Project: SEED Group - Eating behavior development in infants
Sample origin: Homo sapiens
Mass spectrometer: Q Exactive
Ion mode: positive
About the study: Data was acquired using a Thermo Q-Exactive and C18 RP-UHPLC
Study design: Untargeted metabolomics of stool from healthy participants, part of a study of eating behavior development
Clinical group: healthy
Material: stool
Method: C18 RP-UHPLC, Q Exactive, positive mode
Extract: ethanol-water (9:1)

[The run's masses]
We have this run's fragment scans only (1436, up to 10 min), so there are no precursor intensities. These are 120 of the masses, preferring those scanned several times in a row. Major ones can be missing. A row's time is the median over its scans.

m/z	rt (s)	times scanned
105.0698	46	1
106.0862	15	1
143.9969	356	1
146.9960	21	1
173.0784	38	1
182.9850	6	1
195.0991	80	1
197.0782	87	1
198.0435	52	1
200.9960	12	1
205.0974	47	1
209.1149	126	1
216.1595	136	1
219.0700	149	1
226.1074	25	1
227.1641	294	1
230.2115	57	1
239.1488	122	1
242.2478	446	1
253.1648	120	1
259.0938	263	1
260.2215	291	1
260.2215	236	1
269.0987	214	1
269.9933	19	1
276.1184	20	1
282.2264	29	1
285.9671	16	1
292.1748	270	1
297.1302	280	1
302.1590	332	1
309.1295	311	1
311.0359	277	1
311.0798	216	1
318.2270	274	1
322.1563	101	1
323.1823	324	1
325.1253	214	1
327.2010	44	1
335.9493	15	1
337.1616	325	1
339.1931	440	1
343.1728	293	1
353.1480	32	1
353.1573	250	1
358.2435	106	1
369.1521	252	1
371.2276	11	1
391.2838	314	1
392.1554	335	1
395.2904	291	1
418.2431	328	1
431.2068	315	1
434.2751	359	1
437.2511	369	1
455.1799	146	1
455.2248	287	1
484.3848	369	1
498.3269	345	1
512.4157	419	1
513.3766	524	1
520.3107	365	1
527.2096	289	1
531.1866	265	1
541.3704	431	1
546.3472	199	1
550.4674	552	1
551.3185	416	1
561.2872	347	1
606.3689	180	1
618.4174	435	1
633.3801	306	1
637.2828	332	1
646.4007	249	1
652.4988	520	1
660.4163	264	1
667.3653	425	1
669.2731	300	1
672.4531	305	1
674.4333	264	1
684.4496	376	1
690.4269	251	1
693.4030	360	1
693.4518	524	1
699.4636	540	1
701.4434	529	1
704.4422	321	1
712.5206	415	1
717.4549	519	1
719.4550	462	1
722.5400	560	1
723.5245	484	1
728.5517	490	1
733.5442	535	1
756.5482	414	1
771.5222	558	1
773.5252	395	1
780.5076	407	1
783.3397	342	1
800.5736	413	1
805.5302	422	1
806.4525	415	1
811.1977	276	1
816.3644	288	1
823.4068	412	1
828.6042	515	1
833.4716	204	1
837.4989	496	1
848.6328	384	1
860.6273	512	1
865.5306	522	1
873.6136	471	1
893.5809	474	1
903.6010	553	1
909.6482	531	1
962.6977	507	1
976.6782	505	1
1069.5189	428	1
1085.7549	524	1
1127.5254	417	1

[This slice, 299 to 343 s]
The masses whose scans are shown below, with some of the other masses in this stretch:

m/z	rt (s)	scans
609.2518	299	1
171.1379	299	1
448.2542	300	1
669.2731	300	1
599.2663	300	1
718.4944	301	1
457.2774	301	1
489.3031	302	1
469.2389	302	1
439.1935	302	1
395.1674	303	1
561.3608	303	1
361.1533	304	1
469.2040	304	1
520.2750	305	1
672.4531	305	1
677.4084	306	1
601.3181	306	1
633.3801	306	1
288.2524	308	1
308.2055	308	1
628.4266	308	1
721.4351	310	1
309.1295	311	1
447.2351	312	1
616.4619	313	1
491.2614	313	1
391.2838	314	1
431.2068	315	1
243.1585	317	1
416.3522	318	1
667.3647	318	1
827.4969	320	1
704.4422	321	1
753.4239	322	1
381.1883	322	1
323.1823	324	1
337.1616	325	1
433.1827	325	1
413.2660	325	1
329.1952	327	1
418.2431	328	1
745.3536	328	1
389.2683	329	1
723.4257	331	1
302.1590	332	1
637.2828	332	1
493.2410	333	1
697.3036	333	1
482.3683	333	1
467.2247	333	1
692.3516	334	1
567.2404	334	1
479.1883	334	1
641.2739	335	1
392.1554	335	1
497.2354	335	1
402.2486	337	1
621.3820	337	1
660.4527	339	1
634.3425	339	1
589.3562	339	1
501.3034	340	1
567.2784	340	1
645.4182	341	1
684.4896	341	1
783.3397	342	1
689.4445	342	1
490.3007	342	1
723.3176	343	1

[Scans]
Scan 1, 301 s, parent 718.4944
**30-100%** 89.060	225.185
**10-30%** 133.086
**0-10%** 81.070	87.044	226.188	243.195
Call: Best ion formula, uncertain: C34H72NO14+.
Annotated peaks:
81.070: C6H9+
87.044: C4H7O2+
89.060: C4H9O2+
225.185: C14H25O2+
243.195: C14H27O3+

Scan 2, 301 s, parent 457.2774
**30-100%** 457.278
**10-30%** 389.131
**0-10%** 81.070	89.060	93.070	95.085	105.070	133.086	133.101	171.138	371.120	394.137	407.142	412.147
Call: Best ion formula, uncertain: C22H42NaO8+. Another ion of the same compound would help confirm this.

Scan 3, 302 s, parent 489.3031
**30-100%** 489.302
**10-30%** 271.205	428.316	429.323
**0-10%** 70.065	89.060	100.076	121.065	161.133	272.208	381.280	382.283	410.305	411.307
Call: Low-mass fragments fit 161.133 C12H17+, 121.065 C8H9O+, 100.076 C5H10NO+, 89.060 C4H9O2+, 70.065 C4H8N+. Possible markers: 89.060 (polyethylene glycol unit), 70.065 (proline immonium). No confident formula. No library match.

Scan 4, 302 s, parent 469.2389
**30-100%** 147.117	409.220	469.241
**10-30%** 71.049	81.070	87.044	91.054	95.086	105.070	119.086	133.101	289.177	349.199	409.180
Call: Losses from the precursor: C6H12O6 to 289.177. Low-mass fragments fit 147.117 C11H15+, 119.086 C9H11+, 105.070 C8H9+, 95.086 C7H11+, 91.054 C7H7+, 87.044 C4H7O2+, 81.070 C6H9+, 71.049 C4H7O+. Possible markers: 91.054 (benzyl or tropylium). No confident formula. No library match.

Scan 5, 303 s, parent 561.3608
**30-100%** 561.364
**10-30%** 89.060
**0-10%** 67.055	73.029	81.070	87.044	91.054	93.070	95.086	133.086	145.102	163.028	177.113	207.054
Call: Ion C27H54NaO10+, likely [M+Na]+ of C27H54O10; structure open. Likely class: Organooxygen compounds. Another ion of the same compound would help confirm this.
Annotated peaks:
67.055: C5H7+
73.029: C3H5O2+
81.070: C6H9+
87.044: C4H7O2+
89.060: C4H9O2+
91.054: C7H7+
93.070: C7H9+
95.086: C7H11+
145.102: C11H13+
177.113: C8H17O4+
561.364: C27H54NaO10+ precursor

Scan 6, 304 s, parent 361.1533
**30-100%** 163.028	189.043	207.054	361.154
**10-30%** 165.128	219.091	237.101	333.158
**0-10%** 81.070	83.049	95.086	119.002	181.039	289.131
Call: Losses from the precursor: CO to 333.158. Low-mass fragments fit 165.128 C11H17O+, 95.086 C7H11+, 83.049 C5H7O+, 81.070 C6H9+. Tentative formulas, best first: C14H25N4O5S+, score 0.12. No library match.

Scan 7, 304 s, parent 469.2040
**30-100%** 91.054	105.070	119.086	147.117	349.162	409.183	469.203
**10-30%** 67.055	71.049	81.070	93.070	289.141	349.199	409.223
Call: Ion C21H34NaO10+, likely [M+Na]+ of C21H34O10; structure open. Likely class: Carboxylic acids and derivatives.
Annotated peaks:
67.055: C5H7+
71.049: C4H7O+
81.070: C6H9+
91.054: C7H7+
93.070: C7H9+
105.070: C8H9+
119.086: C9H11+
147.117: C11H15+
289.141: C15H22NaO4+
349.162: C17H26NaO6+
349.199: C18H30NaO5+
409.183: C19H30NaO8+
469.203: C21H34NaO10+ precursor

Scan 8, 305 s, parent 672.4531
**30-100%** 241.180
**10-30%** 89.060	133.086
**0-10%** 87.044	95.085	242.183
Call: Ion C32H66NO13+, likely [M+NH4]+ of C32H62O13; structure open.
Annotated peaks:
87.044: C4H7O2+
89.060: C4H9O2+
95.085: C7H11+
241.180: C14H25O3+

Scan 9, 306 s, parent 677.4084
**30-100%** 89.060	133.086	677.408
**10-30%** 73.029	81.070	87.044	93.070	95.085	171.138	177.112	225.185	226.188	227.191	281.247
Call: Comes out with scan 8, and the two masses fit one molecule, C32H62O13, as [M+NH4]+ there and [M+Na]+ here. The ion is then C32H62NaO13+.
Annotated peaks:
73.029: C3H5O2+
81.070: C6H9+
87.044: C4H7O2+
89.060: C4H9O2+
93.070: C7H9+
95.085: C7H11+
171.138: C10H19O2+
177.112: C8H17O4+
225.185: C14H25O2+
281.247: C18H33O2+
677.408: C32H62NaO13+ precursor

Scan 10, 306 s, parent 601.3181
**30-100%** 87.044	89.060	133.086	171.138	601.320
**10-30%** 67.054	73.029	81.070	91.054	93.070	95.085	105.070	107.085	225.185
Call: Best ion formula, uncertain: C28H50NaO12+. Another ion of the same compound would help confirm this.
Annotated peaks:
67.054: C5H7+
73.029: C3H5O2+
81.070: C6H9+
87.044: C4H7O2+
89.060: C4H9O2+
91.054: C7H7+
93.070: C7H9+
95.085: C7H11+
105.070: C8H9+
107.085: C8H11+
171.138: C10H19O2+
225.185: C14H25O2+
601.320: C28H50NaO12+ precursor

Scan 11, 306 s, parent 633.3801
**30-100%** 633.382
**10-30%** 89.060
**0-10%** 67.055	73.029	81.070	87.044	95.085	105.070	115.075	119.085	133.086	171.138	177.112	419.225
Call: Best ion formula, uncertain: C30H58NaO12+. Another ion of the same compound would help confirm this.
Annotated peaks:
67.055: C5H7+
73.029: C3H5O2+
81.070: C6H9+
87.044: C4H7O2+
89.060: C4H9O2+
95.085: C7H11+
105.070: C8H9+
115.075: C6H11O2+
119.085: C9H11+
171.138: C10H19O2+
177.112: C8H17O4+
419.225: C18H36NaO9+
633.382: C30H58NaO12+ precursor

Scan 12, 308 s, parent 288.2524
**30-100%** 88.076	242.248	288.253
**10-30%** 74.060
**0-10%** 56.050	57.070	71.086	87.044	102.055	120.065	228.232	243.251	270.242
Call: Ion C16H34NO3+, likely [M+H]+ of C16H33NO3; structure open. Likely class: Carboxylic acids and derivatives.
Chance of each structure for C16H33NO3 [M+H]+:
0.25 2-[dodecyl(2-hydroxyethyl)amino]acetic acid, CCCCCCCCCCCCN(CCO)CC(=O)O
0.75 other
Annotated peaks:
56.050: C3H6N+
57.070: C4H9+
71.086: C5H11+
74.060: C3H8NO+
87.044: C4H7O2+
88.076: C4H10NO+
102.055: C4H8NO2+
120.065: C4H10NO3+
228.232: C14H30NO+
242.248: C15H32NO+
270.242: C16H32NO2+
288.253: C16H34NO3+ precursor

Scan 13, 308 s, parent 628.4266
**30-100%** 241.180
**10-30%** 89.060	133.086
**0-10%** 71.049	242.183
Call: Ion C30H62NO12+, likely [M+NH4]+ of C30H58O12; structure open.
Annotated peaks:
71.049: C4H7O+
89.060: C4H9O2+
241.180: C14H25O3+

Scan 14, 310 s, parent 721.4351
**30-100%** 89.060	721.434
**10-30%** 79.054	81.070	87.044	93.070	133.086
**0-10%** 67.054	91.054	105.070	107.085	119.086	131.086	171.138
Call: Ion C34H66NaO14+, likely [M+Na]+ of C34H66O14; structure open. Another ion of the same compound would help confirm this.
Annotated peaks:
67.054: C5H7+
79.054: C6H7+
81.070: C6H9+
87.044: C4H7O2+
89.060: C4H9O2+
91.054: C7H7+
93.070: C7H9+
105.070: C8H9+
107.085: C8H11+
119.086: C9H11+
131.086: C10H11+
171.138: C10H19O2+
721.434: C34H66NaO14+ precursor

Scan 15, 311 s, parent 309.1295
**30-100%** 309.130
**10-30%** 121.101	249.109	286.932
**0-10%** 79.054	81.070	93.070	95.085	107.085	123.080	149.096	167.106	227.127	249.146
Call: Ion C14H22NaO6+, likely [M+Na]+ of C14H22O6; structure open.
Annotated peaks:
79.054: C6H7+
81.070: C6H9+
93.070: C7H9+
95.085: C7H11+
107.085: C8H11+
121.101: C9H13+
123.080: C8H11O+
149.096: C10H13O+
167.106: C10H15O2+
227.127: C12H19O4+
249.109: C12H18NaO4+
309.130: C14H22NaO6+ precursor

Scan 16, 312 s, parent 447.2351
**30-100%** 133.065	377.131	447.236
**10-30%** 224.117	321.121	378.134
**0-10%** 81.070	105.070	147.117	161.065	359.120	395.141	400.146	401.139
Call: Best ion formula, uncertain: C20H40KO8+. Another ion of the same compound would help confirm this.

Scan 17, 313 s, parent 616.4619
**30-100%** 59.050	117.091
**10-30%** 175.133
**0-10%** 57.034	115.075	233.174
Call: Likely PPG (10), CC(O)COC(C)COC(C)COC(C)COC(C)COC(C)COC(C)COC(C)COC(C)COC(C)CO (C30H62O11, [M+NH4]+). Likely class: Organooxygen compounds.
Chance of each structure for C30H62O11 [M+NH4]+:
0.81 PPG (10), CC(O)COC(C)COC(C)COC(C)COC(C)COC(C)COC(C)COC(C)COC(C)COC(C)CO
0.06 CC(O)COC(C)COC(C)COC(C)COC(C)COCC(C)OCC(C)OCC(C)OCC(C)OCC(C)O
0.13 other
Annotated peaks:
57.034: C3H5O+
59.050: C3H7O+
115.075: C6H11O2+
117.091: C6H13O2+
175.133: C9H19O3+
233.174: C12H25O4+

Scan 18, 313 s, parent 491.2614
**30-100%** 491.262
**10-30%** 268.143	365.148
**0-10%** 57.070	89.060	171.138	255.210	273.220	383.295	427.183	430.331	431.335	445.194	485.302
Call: Low-mass fragments fit 171.138 C10H19O2+, 89.060 C4H9O2+, 57.070 C4H9+. No confident formula. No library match.

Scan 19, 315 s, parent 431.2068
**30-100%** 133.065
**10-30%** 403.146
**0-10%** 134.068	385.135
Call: Ion C24H31O7+, likely [M+H]+ of C24H30O7; structure open. Likely class: Benzene and substituted derivatives.
Annotated peaks:
133.065: C9H9O+

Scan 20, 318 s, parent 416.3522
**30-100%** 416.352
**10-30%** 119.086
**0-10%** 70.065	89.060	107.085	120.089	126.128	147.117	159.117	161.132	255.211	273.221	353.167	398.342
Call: [M+H]+ of C27H45NO2; probably Tomatidine, CC1CCC2(NC1)OC1CC3C4CCC5CC(O)CCC5(C)C4CCC3(C)C1C2C or a near isomer. Likely class: Steroids and steroid derivatives.
Chance of each structure for C27H45NO2 [M+H]+:
0.49 Tomatidine, CC1CCC2(NC1)OC1CC3C4CCC5CC(O)CCC5(C)C4CCC3(C)C1C2C
0.06 CC1=C(CCC(C)CN)OC2CC3C4CCC5CC(O)CCC5(C)C4CCC3(C)C12
0.45 other
Annotated peaks:
70.065: C4H8N+
107.085: C8H11+
119.086: C9H11+
126.128: C8H16N+
147.117: C11H15+
159.117: C12H15+
161.132: C12H17+
255.211: C19H27+
273.221: C19H29O+
398.342: C27H44NO+
416.352: C27H46NO2+ precursor

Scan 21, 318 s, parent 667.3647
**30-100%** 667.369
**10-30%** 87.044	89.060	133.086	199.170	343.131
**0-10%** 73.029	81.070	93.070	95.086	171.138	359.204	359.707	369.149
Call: Low-mass fragments fit 95.086 C7H11+, 93.070 C7H9+, 89.060 C4H9O2+, 87.044 C4H7O2+, 81.070 C6H9+, 73.029 C3H5O2+. Possible markers: 89.060 (polyethylene glycol unit). No confident formula. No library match.

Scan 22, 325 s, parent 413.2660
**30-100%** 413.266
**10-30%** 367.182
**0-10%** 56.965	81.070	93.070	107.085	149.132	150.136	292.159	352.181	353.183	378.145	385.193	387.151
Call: Best ion formula, uncertain: C24H38NaO4+.

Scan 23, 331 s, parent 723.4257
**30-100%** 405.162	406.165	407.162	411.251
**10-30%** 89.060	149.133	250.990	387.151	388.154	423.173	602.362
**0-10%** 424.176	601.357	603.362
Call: Low-mass fragments fit 149.133 C11H17+, 89.060 C4H9O2+. Possible markers: 89.060 (polyethylene glycol unit). No confident formula. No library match.

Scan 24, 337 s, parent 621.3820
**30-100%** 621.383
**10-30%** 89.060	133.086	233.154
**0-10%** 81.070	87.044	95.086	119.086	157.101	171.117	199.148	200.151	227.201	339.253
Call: Ion C29H58NaO12+, likely [M+Na]+ of C29H58O12; structure open. Another ion of the same compound would help confirm this.
Annotated peaks:
81.070: C6H9+
87.044: C4H7O2+
89.060: C4H9O2+
95.086: C7H11+
119.086: C9H11+
157.101: C12H13+
171.117: C13H15+
199.148: C15H19+
227.201: C14H27O2+
233.154: C15H21O2+
339.253: C20H35O4+
621.383: C29H58NaO12+ precursor

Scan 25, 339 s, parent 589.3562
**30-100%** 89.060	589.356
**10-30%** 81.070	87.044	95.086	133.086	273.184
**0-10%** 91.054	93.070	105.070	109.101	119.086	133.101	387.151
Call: Ion C28H54NaO11+, likely [M+Na]+ of C28H54O11; structure open. Another ion of the same compound would help confirm this.
Annotated peaks:
81.070: C6H9+
87.044: C4H7O2+
89.060: C4H9O2+
91.054: C7H7+
93.070: C7H9+
95.086: C7H11+
105.070: C8H9+
109.101: C8H13+
119.086: C9H11+
273.184: C18H25O2+
589.356: C28H54NaO11+ precursor

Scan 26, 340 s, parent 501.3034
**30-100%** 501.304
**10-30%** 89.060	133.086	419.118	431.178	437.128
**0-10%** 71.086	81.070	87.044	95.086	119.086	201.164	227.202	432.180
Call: Low-mass fragments fit 119.086 C9H11+, 95.086 C7H11+, 89.060 C4H9O2+, 87.044 C4H7O2+, 81.070 C6H9+, 71.086 C5H11+. Possible markers: 89.060 (polyethylene glycol unit). No confident formula. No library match.

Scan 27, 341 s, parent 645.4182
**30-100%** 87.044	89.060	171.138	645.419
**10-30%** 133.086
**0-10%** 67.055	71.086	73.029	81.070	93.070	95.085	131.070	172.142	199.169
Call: Low-mass fragments fit 171.138 C10H19O2+, 131.070 C6H11O3+, 95.085 C7H11+, 93.070 C7H9+, 89.060 C4H9O2+, 87.044 C4H7O2+, 81.070 C6H9+, 73.029 C3H5O2+, 71.086 C5H11+, 67.055 C5H7+. Possible markers: 89.060 (polyethylene glycol unit). No confident formula. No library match.

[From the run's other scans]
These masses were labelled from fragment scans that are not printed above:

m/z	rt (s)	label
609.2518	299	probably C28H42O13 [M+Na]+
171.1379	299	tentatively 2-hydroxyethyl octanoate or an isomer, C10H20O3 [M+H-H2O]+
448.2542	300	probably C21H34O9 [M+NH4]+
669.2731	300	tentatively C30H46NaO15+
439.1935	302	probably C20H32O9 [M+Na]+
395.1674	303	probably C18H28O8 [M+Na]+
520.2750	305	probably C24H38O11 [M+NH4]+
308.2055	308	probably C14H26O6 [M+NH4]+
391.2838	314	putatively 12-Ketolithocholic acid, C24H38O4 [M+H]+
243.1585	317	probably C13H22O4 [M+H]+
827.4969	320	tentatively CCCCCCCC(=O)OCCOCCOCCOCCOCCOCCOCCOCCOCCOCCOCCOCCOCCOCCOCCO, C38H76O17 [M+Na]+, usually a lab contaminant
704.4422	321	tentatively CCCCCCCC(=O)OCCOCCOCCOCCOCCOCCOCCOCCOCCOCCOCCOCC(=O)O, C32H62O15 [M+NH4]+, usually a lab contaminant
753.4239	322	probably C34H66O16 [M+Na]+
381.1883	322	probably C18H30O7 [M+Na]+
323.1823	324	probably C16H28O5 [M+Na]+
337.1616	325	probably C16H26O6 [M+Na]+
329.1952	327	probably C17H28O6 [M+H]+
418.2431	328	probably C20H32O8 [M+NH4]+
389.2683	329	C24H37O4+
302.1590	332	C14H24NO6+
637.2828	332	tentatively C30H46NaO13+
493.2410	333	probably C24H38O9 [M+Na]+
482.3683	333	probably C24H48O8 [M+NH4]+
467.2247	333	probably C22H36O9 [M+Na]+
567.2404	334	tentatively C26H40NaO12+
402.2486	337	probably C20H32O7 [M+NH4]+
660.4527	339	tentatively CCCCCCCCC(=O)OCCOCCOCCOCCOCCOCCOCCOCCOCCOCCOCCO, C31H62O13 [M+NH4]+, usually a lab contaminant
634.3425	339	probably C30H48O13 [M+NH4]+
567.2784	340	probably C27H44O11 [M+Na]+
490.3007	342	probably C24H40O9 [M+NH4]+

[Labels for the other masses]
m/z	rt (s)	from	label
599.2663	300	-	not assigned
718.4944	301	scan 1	tentatively C34H72NO14+
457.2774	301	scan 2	tentatively C22H42NaO8+
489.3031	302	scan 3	not assigned
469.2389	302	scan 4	not assigned
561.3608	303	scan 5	probably C27H54O10 [M+Na]+
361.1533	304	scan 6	not assigned
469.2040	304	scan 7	probably C21H34O10 [M+Na]+
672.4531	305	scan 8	probably C32H62O13 [M+NH4]+
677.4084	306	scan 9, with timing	probably [M+Na]+ of the molecule that gives 672.4531 (C32H62O13)
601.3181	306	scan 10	tentatively C28H50NaO12+
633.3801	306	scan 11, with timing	probably [M+Na]+ of the molecule that gives 628.4266 (C30H58O12)
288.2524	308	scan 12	probably C16H33NO3 [M+H]+
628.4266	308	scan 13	probably C30H58O12 [M+NH4]+
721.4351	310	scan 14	probably C34H66O14 [M+Na]+
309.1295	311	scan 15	probably C14H22O6 [M+Na]+
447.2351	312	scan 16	tentatively C20H40KO8+
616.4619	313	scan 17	likely PPG (10), C30H62O11 [M+NH4]+, usually a lab contaminant
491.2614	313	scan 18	not assigned
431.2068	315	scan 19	probably C24H30O7 [M+H]+
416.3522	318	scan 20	likely Tomatidine or an isomer, C27H45NO2 [M+H]+
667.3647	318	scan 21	not assigned
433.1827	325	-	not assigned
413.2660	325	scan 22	tentatively C24H38NaO4+
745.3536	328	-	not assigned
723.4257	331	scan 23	not assigned
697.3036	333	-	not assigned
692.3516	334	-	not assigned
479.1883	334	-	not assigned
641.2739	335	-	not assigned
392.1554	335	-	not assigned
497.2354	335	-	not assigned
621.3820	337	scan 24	probably C29H58O12 [M+Na]+
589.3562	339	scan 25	probably C28H54O11 [M+Na]+
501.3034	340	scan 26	not assigned
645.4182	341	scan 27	not assigned
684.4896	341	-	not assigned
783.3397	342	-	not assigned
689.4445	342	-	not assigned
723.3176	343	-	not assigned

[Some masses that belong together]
- At 305 s, 2 masses probably come from one molecule, C32H62O13: 672.4531 [M+NH4]+ and 677.4084 [M+Na]+.
- At 308 s, 2 masses probably come from one molecule, C30H58O12: 628.4266 [M+NH4]+ and 633.3801 [M+Na]+.